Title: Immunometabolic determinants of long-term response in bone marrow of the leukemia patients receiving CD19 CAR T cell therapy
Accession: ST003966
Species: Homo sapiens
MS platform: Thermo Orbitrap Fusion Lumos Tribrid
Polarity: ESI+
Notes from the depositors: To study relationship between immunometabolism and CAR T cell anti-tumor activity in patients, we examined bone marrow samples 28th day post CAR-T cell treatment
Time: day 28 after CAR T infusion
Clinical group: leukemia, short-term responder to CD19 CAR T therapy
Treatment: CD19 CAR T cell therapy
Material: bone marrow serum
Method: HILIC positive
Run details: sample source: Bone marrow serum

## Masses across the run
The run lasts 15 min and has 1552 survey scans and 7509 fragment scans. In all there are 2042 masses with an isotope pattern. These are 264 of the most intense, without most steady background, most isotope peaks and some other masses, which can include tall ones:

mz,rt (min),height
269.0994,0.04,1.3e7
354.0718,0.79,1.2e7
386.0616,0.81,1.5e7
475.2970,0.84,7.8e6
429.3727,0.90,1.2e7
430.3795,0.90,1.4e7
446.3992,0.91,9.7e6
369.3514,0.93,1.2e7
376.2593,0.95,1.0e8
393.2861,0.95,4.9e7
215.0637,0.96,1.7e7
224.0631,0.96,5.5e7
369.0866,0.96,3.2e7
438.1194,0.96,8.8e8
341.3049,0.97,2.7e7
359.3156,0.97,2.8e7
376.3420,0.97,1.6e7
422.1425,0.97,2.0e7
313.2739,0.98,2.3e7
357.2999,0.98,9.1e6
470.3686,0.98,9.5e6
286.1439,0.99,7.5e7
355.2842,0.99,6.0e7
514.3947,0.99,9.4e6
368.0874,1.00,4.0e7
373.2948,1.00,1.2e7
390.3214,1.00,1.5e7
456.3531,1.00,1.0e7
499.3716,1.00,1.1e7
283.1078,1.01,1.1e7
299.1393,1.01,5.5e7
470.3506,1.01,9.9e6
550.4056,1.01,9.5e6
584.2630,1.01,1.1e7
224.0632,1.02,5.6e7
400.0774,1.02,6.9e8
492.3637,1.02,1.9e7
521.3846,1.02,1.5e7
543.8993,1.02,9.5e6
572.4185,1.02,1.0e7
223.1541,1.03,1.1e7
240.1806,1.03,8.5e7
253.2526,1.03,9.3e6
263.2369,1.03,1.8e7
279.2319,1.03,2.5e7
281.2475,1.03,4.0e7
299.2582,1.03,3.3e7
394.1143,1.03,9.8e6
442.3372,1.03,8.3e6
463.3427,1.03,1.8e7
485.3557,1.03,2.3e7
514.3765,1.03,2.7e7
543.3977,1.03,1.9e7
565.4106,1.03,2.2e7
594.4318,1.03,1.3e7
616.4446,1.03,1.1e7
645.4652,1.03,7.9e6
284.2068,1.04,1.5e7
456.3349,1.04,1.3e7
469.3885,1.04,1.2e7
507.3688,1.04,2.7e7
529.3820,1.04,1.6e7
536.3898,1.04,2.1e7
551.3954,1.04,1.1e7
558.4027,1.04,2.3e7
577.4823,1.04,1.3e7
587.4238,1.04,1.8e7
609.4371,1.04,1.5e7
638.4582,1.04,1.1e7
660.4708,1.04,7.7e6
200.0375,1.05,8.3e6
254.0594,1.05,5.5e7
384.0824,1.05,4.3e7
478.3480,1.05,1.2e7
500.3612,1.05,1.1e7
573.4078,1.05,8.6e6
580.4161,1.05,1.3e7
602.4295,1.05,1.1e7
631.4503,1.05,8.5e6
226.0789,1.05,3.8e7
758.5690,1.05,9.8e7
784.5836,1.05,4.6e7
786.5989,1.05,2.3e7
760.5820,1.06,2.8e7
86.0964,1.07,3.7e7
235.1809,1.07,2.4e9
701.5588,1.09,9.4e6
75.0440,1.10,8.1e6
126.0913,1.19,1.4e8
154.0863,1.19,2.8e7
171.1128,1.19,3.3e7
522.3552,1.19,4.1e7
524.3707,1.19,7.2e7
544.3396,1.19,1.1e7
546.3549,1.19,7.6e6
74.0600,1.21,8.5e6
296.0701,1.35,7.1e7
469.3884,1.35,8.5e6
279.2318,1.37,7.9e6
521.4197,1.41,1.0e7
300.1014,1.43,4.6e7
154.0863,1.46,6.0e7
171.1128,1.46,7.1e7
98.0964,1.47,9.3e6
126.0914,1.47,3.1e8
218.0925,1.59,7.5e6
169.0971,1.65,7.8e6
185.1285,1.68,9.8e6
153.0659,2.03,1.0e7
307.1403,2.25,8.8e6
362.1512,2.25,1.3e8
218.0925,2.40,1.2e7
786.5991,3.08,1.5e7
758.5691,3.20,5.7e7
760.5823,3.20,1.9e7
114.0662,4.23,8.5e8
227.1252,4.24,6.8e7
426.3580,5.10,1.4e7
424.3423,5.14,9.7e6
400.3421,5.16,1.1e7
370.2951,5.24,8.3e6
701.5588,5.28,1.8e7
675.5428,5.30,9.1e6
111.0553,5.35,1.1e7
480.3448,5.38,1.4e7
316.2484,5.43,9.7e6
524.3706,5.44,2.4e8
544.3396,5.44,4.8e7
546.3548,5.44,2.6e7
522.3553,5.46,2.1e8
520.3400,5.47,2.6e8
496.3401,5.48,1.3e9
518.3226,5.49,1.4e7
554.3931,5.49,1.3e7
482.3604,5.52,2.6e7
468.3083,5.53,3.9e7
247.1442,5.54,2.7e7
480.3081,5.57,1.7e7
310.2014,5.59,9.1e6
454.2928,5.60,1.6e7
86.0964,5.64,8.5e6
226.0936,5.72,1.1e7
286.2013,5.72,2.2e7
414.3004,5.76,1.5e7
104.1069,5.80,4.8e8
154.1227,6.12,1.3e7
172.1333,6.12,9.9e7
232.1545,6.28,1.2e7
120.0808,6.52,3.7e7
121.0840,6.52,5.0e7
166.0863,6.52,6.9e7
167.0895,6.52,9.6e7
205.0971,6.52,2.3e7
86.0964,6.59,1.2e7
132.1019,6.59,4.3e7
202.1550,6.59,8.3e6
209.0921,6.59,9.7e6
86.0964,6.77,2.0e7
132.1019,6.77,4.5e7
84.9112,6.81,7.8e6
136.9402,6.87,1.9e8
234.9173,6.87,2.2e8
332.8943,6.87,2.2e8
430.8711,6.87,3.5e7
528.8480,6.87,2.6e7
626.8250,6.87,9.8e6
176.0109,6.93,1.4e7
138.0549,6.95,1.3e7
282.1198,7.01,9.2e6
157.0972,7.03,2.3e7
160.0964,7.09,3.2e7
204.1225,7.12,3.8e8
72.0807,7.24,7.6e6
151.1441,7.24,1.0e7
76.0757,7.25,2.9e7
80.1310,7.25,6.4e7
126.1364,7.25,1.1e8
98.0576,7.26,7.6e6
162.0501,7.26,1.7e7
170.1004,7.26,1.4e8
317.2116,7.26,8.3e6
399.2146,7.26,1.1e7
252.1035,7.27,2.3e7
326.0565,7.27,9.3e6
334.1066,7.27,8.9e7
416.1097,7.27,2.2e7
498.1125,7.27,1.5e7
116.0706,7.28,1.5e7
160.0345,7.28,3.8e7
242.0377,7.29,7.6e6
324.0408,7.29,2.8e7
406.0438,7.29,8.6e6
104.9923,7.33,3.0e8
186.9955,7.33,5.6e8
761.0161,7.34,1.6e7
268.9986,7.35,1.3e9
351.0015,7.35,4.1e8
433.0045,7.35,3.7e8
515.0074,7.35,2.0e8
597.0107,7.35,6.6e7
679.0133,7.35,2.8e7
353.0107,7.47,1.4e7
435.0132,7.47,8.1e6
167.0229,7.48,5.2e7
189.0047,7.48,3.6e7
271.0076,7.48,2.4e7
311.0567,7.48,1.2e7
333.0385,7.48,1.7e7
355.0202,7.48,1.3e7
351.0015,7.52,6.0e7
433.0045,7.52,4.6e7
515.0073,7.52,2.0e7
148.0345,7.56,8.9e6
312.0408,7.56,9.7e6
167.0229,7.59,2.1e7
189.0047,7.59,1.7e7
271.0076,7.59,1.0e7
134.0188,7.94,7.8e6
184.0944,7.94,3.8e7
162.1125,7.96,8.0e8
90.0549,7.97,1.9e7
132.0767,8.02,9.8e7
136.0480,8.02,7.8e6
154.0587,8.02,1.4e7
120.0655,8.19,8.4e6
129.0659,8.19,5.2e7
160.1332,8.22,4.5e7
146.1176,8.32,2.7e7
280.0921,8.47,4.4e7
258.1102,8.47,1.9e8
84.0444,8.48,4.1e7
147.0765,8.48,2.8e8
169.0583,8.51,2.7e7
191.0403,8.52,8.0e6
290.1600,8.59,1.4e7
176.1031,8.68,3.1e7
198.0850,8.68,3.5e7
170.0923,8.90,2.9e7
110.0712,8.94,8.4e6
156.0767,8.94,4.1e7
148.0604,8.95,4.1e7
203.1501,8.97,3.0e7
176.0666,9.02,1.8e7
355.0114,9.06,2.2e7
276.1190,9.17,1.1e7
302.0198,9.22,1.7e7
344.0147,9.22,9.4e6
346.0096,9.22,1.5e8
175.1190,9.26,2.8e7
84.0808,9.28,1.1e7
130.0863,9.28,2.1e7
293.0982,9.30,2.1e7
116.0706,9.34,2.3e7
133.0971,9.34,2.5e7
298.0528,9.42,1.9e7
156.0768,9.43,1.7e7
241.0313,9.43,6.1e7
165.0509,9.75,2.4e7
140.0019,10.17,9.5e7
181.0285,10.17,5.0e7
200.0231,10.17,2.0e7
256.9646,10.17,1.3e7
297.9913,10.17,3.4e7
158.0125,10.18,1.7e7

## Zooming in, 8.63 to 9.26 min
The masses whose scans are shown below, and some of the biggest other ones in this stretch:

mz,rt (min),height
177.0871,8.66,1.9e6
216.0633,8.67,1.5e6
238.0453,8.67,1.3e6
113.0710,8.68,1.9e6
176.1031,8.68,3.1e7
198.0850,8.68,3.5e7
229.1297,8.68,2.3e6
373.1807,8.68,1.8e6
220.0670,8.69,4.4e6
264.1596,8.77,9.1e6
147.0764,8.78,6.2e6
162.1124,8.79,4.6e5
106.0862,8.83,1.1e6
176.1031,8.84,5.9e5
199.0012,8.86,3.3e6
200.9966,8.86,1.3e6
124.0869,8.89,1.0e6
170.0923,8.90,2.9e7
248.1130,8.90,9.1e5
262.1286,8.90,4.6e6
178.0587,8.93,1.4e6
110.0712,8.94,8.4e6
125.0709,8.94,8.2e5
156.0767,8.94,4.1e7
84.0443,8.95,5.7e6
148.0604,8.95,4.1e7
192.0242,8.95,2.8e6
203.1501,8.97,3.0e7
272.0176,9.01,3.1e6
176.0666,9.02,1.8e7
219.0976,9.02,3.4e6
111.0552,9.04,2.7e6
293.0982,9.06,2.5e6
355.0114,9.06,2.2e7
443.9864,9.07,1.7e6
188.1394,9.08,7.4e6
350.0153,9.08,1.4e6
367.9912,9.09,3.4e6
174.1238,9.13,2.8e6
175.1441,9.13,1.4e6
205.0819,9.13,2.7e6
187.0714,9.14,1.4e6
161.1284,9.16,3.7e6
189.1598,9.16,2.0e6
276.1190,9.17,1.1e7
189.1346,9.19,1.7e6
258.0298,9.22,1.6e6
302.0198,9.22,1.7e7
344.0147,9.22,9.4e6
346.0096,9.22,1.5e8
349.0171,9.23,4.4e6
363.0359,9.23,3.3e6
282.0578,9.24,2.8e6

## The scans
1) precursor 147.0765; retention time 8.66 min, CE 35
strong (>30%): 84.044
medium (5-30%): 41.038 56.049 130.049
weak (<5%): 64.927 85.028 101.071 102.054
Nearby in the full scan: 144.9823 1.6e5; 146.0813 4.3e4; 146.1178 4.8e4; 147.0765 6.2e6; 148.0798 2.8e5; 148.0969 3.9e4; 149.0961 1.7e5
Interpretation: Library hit: Glutamine; C5H10N2O3; [M+H]+; N=C(O)CCC(N)C(=O)O. No standard was run, so an isomer is possible. Class: Organic acids and derivatives / Carboxylic acids and derivatives.
Peaks: 56.049 C3H6N+ (loss of C2H5NO3); 84.044 C4H6NO+ (loss of CH5NO2); 85.028 C4H5O2+ (loss of CH6N2O); 101.071 C4H9N2O+ (loss of CH2O2); 102.054 C4H8NO2+ (loss of CH3NO); 130.049 C5H8NO3+ (loss of NH3)

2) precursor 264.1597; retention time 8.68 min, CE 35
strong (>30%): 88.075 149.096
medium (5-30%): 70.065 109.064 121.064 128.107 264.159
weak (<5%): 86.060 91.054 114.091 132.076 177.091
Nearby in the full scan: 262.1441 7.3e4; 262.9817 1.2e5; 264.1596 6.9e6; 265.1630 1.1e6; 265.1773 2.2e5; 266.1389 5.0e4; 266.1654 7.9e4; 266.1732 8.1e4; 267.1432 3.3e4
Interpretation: Ion formula C15H22NO3+; adduct and structure open. Confidence 1.00. Likely class: Organooxygen compounds.
Peaks: 70.065 C4H8N+ (loss of C11H14O3); 88.075 C4H10NO+ (loss of C11H12O2); 109.064 C7H9O+ (loss of C8H13NO2); 121.064 C8H9O+ (loss of C7H13NO2); 128.107 C7H14NO+ (loss of C8H8O2); 149.096 C10H13O+ (loss of C5H9NO2); 264.159 C15H22NO3+ precursor

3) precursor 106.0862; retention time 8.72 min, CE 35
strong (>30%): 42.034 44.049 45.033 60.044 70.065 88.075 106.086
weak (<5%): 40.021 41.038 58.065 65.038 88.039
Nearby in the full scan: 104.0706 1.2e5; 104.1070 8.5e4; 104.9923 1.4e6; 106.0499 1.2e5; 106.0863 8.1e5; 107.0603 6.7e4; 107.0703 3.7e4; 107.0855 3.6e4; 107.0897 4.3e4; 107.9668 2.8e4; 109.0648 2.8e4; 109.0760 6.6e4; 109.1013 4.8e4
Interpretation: Neutral formula C4H11NO2 ([M+H]+); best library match Diethanolamine, SMILES OCCNCCO. Isomers are not excluded.
Peaks: 41.038 C3H5+; 42.034 C2H4N+; 44.049 C2H6N+ (loss of C2H6O2); 45.033 C2H5O+ (loss of C2H7NO); 70.065 C4H8N+ (loss of 2 H2O); 88.075 C4H10NO+ (loss of H2O); 106.086 C4H12NO2+ precursor

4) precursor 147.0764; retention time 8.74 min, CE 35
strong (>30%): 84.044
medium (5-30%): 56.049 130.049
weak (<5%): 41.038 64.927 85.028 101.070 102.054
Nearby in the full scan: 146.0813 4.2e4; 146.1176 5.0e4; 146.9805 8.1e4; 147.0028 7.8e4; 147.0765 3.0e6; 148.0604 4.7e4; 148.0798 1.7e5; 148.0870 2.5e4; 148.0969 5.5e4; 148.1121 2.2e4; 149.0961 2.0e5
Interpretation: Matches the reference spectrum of Glutamine. Formula C5H10N2O3, ion [M+H]+, structure N=C(O)CCC(N)C(=O)O.
Peaks: 56.049 C3H6N+ (loss of C2H5NO3); 84.044 C4H6NO+ (loss of CH5NO2); 85.028 C4H5O2+ (loss of CH6N2O); 101.070 C4H9N2O+ (loss of CH2O2); 102.054 C4H8NO2+ (loss of CH3NO); 130.049 C5H8NO3+ (loss of NH3)

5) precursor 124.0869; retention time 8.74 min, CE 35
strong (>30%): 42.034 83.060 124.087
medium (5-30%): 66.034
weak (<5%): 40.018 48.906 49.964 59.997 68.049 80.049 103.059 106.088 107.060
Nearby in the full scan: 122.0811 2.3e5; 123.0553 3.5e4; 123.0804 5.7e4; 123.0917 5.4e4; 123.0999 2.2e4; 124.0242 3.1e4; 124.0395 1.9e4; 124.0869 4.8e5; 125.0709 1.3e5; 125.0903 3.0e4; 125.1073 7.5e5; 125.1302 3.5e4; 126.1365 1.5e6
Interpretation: Ion formula C6H10N3+; adduct and structure open. Confidence 0.98.
Peaks: 42.034 C2H4N+ (loss of C4H6N2); 66.034 C4H4N+ (loss of C2H6N2); 83.060 C4H7N2+ (loss of C2H3N); 124.087 C6H10N3+ precursor

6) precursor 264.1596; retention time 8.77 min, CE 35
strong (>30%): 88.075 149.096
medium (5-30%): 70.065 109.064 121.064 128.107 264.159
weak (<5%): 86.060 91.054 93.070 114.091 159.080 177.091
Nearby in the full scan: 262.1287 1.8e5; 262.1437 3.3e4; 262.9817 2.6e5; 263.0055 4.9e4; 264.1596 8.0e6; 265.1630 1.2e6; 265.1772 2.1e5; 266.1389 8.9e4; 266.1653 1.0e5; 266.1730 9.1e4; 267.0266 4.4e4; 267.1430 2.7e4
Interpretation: Ion formula C15H22NO3+; adduct and structure open. Confidence 1.00. Likely class: Organooxygen compounds.
Peaks: 70.065 C4H8N+ (loss of C11H14O3); 88.075 C4H10NO+ (loss of C11H12O2); 109.064 C7H9O+ (loss of C8H13NO2); 121.064 C8H9O+ (loss of C7H13NO2); 128.107 C7H14NO+ (loss of C8H8O2); 149.096 C10H13O+ (loss of C5H9NO2); 264.159 C15H22NO3+ precursor

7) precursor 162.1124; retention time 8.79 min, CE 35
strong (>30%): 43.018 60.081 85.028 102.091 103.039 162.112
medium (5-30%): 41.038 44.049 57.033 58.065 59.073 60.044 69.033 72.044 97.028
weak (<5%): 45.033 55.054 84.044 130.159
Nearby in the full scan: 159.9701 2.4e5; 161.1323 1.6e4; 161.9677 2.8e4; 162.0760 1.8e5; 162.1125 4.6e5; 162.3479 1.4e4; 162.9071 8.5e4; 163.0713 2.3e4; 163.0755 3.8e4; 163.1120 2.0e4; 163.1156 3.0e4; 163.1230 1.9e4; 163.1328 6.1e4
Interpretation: Ion formula C7H16NO3+; adduct and structure open. Confidence 1.00. Likely class: Organonitrogen compounds.
Peaks: 41.038 C3H5+ (loss of C4H11NO3); 43.018 C2H3O+ (loss of C5H13NO2); 44.049 C2H6N+ (loss of C5H10O3); 45.033 C2H5O+ (loss of C5H11NO2); 55.054 C4H7+ (loss of C3H9NO3); 57.033 C3H5O+ (loss of C4H11NO2); 58.065 C3H8N+ (loss of C4H8O3); 60.044 C2H6NO+ (loss of C5H10O2); 60.081 C3H10N+ (loss of C4H6O3); 69.033 C4H5O+; 72.044 C3H6NO+ (loss of C4H10O2); 84.044 C4H6NO+; 85.028 C4H5O2+; 102.091 C5H12NO+ (loss of C2H4O2); 103.039 C4H7O3+ (loss of C3H9N); 162.112 C7H16NO3+ precursor

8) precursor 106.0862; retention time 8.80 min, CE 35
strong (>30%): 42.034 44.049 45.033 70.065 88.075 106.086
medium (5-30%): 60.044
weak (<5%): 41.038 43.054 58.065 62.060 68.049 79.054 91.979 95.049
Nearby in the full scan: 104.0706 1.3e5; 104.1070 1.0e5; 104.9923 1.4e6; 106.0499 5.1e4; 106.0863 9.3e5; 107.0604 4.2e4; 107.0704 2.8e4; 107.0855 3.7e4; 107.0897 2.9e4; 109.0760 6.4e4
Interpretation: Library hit: Diethanolamine; C4H11NO2; [M+H]+; OCCNCCO. No standard was run, so an isomer is possible. (Organic nitrogen compounds > Organonitrogen compounds).
Peaks: 41.038 C3H5+; 42.034 C2H4N+; 43.054 C3H7+ (loss of CH5NO2); 44.049 C2H6N+ (loss of C2H6O2); 45.033 C2H5O+ (loss of C2H7NO); 62.060 C2H8NO+ (loss of C2H4O); 70.065 C4H8N+ (loss of 2 H2O); 88.075 C4H10NO+ (loss of H2O); 106.086 C4H12NO2+ precursor

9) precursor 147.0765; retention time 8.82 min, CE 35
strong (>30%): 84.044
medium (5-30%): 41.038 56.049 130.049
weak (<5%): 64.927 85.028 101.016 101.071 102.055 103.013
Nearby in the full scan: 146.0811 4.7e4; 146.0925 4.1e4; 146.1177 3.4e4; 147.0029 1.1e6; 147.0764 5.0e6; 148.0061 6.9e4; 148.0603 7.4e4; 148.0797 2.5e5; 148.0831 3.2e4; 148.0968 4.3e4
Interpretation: C5H10N2O3, seen as [M+H]+. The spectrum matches Glutamine, N=C(O)CCC(N)C(=O)O (MSI level 2).
Peaks: 56.049 C3H6N+ (loss of C2H5NO3); 84.044 C4H6NO+ (loss of CH5NO2); 85.028 C4H5O2+ (loss of CH6N2O); 101.071 C4H9N2O+ (loss of CH2O2); 102.055 C4H8NO2+ (loss of CH3NO); 130.049 C5H8NO3+ (loss of NH3)

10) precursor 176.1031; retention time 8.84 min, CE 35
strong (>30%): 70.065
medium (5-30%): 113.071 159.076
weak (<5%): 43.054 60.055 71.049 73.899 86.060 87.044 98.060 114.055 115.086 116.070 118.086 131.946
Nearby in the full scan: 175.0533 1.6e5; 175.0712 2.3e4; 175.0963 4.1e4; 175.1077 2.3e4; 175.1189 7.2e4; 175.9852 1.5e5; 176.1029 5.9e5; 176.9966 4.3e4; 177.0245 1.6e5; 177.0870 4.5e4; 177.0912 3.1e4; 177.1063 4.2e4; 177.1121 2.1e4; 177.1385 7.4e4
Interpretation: Citrulline, C6H13N3O3, [M+H]+, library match (level 2). SMILES NC(=O)NCCCC(N)C(=O)O.
Peaks: 43.054 C3H7+ (loss of C3H7N3O3); 70.065 C4H8N+ (loss of C2H6N2O3); 86.060 C4H8NO+ (loss of C2H6N2O2); 113.071 C5H9N2O+ (loss of CH5NO2); 114.055 C5H8NO2+ (loss of CH6N2O); 116.070 C5H10NO2+ (*CCCC(N)C(=O)O); 159.076 C6H11N2O3+ (loss of NH3)

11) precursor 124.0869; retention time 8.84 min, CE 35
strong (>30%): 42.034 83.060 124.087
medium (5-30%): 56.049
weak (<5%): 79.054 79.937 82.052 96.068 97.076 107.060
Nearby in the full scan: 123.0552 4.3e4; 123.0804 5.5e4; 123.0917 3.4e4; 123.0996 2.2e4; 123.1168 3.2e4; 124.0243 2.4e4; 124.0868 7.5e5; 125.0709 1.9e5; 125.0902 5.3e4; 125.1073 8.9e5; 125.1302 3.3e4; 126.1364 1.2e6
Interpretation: Ion formula C6H10N3+; adduct and structure open. Possibly formed in the source. Confidence 1.00.
Peaks: 42.034 C2H4N+ (loss of C4H6N2); 56.049 C3H6N+ (loss of C3H4N2); 83.060 C4H7N2+ (loss of C2H3N); 124.087 C6H10N3+ precursor

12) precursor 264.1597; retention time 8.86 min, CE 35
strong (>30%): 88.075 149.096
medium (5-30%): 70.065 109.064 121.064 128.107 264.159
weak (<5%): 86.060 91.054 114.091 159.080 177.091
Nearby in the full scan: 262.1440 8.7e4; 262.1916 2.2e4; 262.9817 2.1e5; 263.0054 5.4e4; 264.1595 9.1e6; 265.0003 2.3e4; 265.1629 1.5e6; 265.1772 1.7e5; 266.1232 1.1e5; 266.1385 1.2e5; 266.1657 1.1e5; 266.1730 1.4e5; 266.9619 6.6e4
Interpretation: Ion C15H22NO3+, likely [M+H]+ of C15H21NO3; structure open. Confidence 0.99. Likely class: Organooxygen compounds.
Peaks: 70.065 C4H8N+ (loss of C11H14O3); 88.075 C4H10NO+ (loss of C11H12O2); 109.064 C7H9O+ (loss of C8H13NO2); 121.064 C8H9O+ (loss of C7H13NO2); 128.107 C7H14NO+ (loss of C8H8O2); 149.096 C10H13O+ (loss of C5H9NO2); 264.159 C15H22NO3+ precursor
Structure candidates for C15H21NO3 [M+H]+, most likely first: 1-(4-methoxyphenyl)-2-methyl-2-morpholin-4-ylpropan-1-one, COc1ccc(C(=O)C(C)(C)N2CCOCC2)cc1: 49%; 1-(3-methoxyphenyl)-2-methyl-2-morpholin-4-ylpropan-1-one, COc1cccc(C(=O)C(C)(C)N2CCOCC2)c1: 26%; something else: 25%

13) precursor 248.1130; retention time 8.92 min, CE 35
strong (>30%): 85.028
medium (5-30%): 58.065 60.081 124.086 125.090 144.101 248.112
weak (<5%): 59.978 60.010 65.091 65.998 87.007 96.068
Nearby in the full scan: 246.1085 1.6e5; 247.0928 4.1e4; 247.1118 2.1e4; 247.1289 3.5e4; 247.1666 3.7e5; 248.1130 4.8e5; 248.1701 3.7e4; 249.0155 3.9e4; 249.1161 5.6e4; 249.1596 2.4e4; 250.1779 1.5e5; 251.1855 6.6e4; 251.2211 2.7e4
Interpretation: Level 3: CAR 3:1;O2 | C10H17NO6 | [M+H]+. Only the carbons, unsaturation and extra oxygens of the chain are known.
Peaks: 58.065 C3H8N+ (loss of C7H10O6); 60.081 C3H10N+ (loss of C7H8O6); 85.028 C4H5O2+ (loss of C6H13NO4); 87.007 C3H3O3+ (loss of C7H15NO3); 144.101 C7H14NO2+ (loss of C3H4O4); 248.112 C10H18NO6+ precursor

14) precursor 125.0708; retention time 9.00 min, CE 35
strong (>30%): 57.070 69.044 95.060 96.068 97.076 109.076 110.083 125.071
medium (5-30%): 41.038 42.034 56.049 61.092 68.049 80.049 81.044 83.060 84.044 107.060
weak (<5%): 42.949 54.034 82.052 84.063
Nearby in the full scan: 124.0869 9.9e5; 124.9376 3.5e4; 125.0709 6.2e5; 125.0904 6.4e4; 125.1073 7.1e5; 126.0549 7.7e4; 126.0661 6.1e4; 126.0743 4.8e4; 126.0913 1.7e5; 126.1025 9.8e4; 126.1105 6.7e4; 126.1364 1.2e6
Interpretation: Ion formula probably C6H9N2O+. Possibly formed in the source. Confidence 0.80. The spectrum may be mixed.
Peaks: 41.038 C3H5+ (loss of C3H4N2O); 42.034 C2H4N+ (loss of C4H5NO); 56.049 C3H6N+ (loss of C3H3NO); 57.070 C4H9+ (loss of C2N2O); 68.049 C4H6N+ (loss of C2H3NO); 69.044 C3H5N2+ (loss of C3H4O); 80.049 C5H6N+ (loss of CH3NO); 81.044 C4H5N2+ (loss of C2H4O); 83.060 C4H7N2+ (loss of C2H2O); 84.044 C4H6NO+ (loss of C2H3N); 95.060 C5H7N2+ (loss of CH2O); 97.076 C5H9N2+ (loss of CO); 107.060 C6H7N2+ (loss of H2O); 125.071 C6H9N2O+ precursor

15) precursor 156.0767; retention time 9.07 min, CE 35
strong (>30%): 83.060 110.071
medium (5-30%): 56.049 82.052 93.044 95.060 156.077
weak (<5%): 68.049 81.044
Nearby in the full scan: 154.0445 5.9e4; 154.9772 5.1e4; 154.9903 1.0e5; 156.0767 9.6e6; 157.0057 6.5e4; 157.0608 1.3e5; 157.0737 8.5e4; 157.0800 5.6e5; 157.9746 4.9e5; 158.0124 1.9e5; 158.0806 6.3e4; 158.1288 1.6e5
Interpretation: Putatively histidine (C6H9N3O2, [M+H]+): NC(Cc1cnc[nH]1)C(=O)O No standard was run, so an isomer is possible.
Peaks: 56.049 C3H6N+ (loss of C3H4N2O2); 68.049 C4H6N+ (loss of C2H4N2O2); 81.044 C4H5N2+ (*Cc1cnc[nH]1); 83.060 C4H7N2+ (*Cc1cnc[nH]1); 93.044 C5H5N2+ (loss of CH5NO2); 95.060 C5H7N2+ (loss of CH3NO2); 110.071 C5H8N3+ histidine immonium; 156.077 C6H10N3O2+ precursor

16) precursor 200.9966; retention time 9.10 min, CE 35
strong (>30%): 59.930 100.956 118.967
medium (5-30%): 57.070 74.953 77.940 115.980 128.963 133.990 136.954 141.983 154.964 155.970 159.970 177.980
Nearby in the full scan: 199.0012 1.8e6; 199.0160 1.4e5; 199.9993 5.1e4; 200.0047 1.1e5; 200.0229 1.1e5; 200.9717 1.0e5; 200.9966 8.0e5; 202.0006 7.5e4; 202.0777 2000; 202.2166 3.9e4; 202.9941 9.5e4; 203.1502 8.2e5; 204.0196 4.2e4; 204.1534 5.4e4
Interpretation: Likely inorganic or metal-containing ion. Confidence 0.80.

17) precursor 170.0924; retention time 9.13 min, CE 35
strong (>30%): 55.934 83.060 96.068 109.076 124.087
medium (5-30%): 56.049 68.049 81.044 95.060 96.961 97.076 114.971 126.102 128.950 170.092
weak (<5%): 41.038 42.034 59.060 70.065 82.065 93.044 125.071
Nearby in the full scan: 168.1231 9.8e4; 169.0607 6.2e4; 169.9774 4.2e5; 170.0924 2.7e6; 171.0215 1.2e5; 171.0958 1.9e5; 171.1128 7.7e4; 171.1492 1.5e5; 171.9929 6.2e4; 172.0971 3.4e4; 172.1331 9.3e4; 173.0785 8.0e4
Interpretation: Tentative: 1-Methyl-L-histidine (C7H11N3O2, [M+H]+), Cn1cnc(CC(N)C(=O)O)c1, or a close isomer. The spectrum does not separate it from 3-methylhistidine (Cn1cncc1CC(N)C(=O)O).
Peaks: 41.038 C3H5+ (loss of C4H7N3O2); 42.034 C2H4N+ (loss of C5H8N2O2); 56.049 C3H6N+ (loss of C4H6N2O2); 59.060 C2H7N2+ (loss of C5H5NO2); 68.049 C4H6N+ (loss of C3H6N2O2); 70.065 C4H8N+ (loss of C3H4N2O2); 81.044 C4H5N2+ (loss of C3H7NO2); 82.065 C5H8N+ (loss of C2H4N2O2); 83.060 C4H7N2+ (loss of C3H5NO2); 93.044 C5H5N2+ (loss of C2H7NO2); 95.060 C5H7N2+ (loss of C2H5NO2); 97.076 C5H9N2+ (loss of C2H3NO2); 109.076 C6H9N2+ (loss of CH3NO2); 124.087 C6H10N3+ (loss of CH2O2); 125.071 C6H9N2O+ (loss of CH3NO); 126.102 C6H12N3+ (loss of CO2); 170.092 C7H12N3O2+ precursor

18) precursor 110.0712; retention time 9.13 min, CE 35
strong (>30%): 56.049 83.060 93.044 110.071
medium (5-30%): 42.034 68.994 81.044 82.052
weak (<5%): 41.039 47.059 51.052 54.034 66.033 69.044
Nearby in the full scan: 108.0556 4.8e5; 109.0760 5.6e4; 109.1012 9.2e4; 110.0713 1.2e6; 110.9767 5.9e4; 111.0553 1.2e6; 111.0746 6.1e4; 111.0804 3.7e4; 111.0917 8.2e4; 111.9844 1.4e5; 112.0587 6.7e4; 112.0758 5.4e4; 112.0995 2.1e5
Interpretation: Elutes with scan 15, whose fragments include this mass, so it may be a piece broken off in the ion source. Going by this scan only: Ion formula C5H8N3+; adduct and structure open. Possibly formed in the source. Confidence 1.00.
Peaks: 42.034 C2H4N+ (loss of C3H4N2); 56.049 C3H6N+ (loss of C2H2N2); 66.033 C4H4N+ (loss of CH4N2); 81.044 C4H5N2+ (loss of CH3N); 83.060 C4H7N2+ (loss of HCN); 93.044 C5H5N2+ (loss of NH3); 110.071 C5H8N3+ precursor

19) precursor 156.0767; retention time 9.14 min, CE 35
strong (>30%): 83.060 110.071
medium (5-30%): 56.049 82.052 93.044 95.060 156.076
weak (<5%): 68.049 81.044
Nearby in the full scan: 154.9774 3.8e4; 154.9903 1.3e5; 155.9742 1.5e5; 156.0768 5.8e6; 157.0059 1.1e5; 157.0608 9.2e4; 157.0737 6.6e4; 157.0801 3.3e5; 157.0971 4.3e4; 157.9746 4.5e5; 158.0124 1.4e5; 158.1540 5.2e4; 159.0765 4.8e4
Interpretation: [M+H]+ of histidine (C6H9N3O2); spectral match. C(=O)(O)C(N)Cc1cnc[nH]1. Belongs to Organic acids and derivatives / Carboxylic acids and derivatives.
Peaks: 56.049 C3H6N+ (loss of C3H4N2O2); 68.049 C4H6N+ (loss of C2H4N2O2); 81.044 C4H5N2+ (*Cc1cnc[nH]1); 83.060 C4H7N2+ (*Cc1cnc[nH]1); 93.044 C5H5N2+ (loss of CH5NO2); 95.060 C5H7N2+ (loss of CH3NO2); 110.071 C5H8N3+ histidine immonium; 156.076 C6H10N3O2+ precursor

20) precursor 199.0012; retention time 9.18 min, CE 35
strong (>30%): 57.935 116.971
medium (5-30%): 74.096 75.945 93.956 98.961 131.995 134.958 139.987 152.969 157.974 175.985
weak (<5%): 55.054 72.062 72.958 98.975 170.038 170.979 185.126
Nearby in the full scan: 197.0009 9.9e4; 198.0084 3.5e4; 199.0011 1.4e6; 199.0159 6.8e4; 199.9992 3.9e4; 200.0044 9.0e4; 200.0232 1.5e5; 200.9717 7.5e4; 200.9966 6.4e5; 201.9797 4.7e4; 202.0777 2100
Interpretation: Likely inorganic or metal-containing ion. Confidence 0.80.

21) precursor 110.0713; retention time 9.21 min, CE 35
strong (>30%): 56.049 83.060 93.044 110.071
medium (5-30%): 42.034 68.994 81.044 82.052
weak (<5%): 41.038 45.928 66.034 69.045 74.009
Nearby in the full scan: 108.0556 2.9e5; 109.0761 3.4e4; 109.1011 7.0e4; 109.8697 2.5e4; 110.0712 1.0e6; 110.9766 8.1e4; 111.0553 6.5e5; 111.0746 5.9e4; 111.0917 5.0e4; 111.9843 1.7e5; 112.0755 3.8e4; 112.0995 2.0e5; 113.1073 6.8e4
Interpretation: Elutes with scan 15, which has this ion among its fragments, so it may be a piece broken off in the ion source. Without that clue: Ion formula C5H8N3+; adduct and structure open. Possibly formed in the source. Confidence 1.00.
Peaks: 42.034 C2H4N+ (loss of C3H4N2); 56.049 C3H6N+ (loss of C2H2N2); 66.034 C4H4N+ (loss of CH4N2); 81.044 C4H5N2+ (loss of CH3N); 83.060 C4H7N2+ (loss of HCN); 93.044 C5H5N2+ (loss of NH3); 110.071 C5H8N3+ precursor

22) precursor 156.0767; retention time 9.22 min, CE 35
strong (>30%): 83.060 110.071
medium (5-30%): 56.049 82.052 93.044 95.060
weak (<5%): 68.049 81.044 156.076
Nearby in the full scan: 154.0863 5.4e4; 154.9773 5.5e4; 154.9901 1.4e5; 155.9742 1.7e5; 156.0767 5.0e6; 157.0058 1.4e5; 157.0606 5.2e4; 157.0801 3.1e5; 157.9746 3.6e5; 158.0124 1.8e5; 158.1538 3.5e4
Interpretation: Neutral formula C6H9N3O2 ([M+H]+); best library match histidine, SMILES NC(Cc1cnc[nH]1)C(=O)O.
Peaks: 56.049 C3H6N+ (loss of C3H4N2O2); 68.049 C4H6N+ (loss of C2H4N2O2); 81.044 C4H5N2+ (*Cc1cnc[nH]1); 83.060 C4H7N2+ (*Cc1cnc[nH]1); 93.044 C5H5N2+ (loss of CH5NO2); 95.060 C5H7N2+ (loss of CH3NO2); 110.071 C5H8N3+ histidine immonium; 156.076 C6H10N3O2+ precursor

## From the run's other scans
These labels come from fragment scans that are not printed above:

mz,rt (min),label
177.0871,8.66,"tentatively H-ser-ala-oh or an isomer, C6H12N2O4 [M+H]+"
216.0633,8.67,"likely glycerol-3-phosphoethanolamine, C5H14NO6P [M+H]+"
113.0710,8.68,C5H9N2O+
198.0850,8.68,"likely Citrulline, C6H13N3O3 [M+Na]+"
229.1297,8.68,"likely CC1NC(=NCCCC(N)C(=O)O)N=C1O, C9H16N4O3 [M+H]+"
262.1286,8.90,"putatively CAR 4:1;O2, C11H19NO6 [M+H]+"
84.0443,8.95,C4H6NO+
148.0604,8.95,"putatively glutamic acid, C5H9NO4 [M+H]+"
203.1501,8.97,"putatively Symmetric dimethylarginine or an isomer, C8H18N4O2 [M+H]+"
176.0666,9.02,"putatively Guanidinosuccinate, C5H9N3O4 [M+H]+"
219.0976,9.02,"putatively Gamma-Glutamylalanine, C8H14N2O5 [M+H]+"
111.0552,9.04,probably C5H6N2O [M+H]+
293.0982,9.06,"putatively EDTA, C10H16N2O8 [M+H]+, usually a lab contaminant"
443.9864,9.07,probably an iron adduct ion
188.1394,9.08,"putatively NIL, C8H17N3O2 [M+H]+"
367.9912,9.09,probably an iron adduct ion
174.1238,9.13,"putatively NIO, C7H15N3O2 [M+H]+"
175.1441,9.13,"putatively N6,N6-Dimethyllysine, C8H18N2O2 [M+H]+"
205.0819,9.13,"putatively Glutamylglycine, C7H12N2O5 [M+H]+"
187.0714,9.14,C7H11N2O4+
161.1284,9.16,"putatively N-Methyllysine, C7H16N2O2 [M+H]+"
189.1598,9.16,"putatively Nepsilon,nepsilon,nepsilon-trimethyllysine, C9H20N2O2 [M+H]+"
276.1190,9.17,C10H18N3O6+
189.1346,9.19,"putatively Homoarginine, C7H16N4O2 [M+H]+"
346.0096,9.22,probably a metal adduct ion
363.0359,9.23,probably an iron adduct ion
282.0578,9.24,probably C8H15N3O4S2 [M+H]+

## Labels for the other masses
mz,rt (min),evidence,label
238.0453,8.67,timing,probably [M+Na]+ of the molecule that gives 216.0633 (likely glycerol-3-phosphoethanolamine)
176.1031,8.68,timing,probably [M+H]+ of the molecule that gives 198.0850 (likely Citrulline)
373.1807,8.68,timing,probably [2M+Na]+ of the molecule that gives 198.0850 (likely Citrulline)
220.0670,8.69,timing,probably [M+2Na-H]+ of the molecule that gives 198.0850 (likely Citrulline)
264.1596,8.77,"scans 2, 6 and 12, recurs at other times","probably C15H21NO3 [M+H]+ (perhaps background, or a peak's tail)"
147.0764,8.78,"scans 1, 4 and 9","putatively Glutamine, C5H10N2O3 [M+H]+"
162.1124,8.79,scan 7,C7H16NO3+
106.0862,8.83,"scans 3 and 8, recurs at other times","putatively Diethanolamine, C4H11NO2 [M+H]+, usually a lab contaminant (perhaps background, or a peak's tail)"
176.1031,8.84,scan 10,"putatively Citrulline, C6H13N3O3 [M+H]+"
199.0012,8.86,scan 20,probably an inorganic or metal-containing ion
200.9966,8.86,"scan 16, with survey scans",probably an isotope peak of 199.0012
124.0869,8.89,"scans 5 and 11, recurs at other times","C6H10N3+ (perhaps background, or a peak's tail)"
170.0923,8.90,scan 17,"tentatively 1-Methyl-L-histidine or an isomer, C7H11N3O2 [M+H]+"
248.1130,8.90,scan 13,"CAR 3:1;O2, C10H17NO6 [M+H]+"
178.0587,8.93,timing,probably [M+Na]+ of the molecule that gives 156.0767 (putatively histidine)
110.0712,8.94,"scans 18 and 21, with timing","C5H8N3+, probably an in-source fragment of the molecule that gives 156.0767 (putatively histidine)"
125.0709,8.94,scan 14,tentatively C6H9N2O+ (the spectrum may be mixed)
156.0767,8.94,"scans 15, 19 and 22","putatively histidine, C6H9N3O2 [M+H]+"
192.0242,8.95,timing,probably [M+2Na-H]+ of the molecule that gives 148.0604 (putatively glutamic acid)
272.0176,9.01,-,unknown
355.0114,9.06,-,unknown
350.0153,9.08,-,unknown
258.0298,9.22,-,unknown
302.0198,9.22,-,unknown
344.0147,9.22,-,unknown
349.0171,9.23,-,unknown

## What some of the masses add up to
- At 8.67 min, 2 masses probably come from one molecule, likely glycerol-3-phosphoethanolamine (C5H14NO6P): 216.0633 [M+H]+ and 238.0453 [M+Na]+.
- At 8.68 min, 4 masses probably come from one molecule, likely Citrulline (C6H13N3O3): 198.0850 [M+Na]+, 176.1031 [M+H]+, 220.0670 [M+2Na-H]+ and 373.1807 [2M+Na]+.
- At 8.94 min, 3 masses probably come from one molecule, putatively histidine (C6H9N3O2): 156.0767 [M+H]+, 178.0587 [M+Na]+ and 110.0712 fragment.
- At 8.95 min, 2 masses probably come from one molecule, putatively glutamic acid (C5H9NO4): 148.0604 [M+H]+ and 192.0242 [M+2Na-H]+.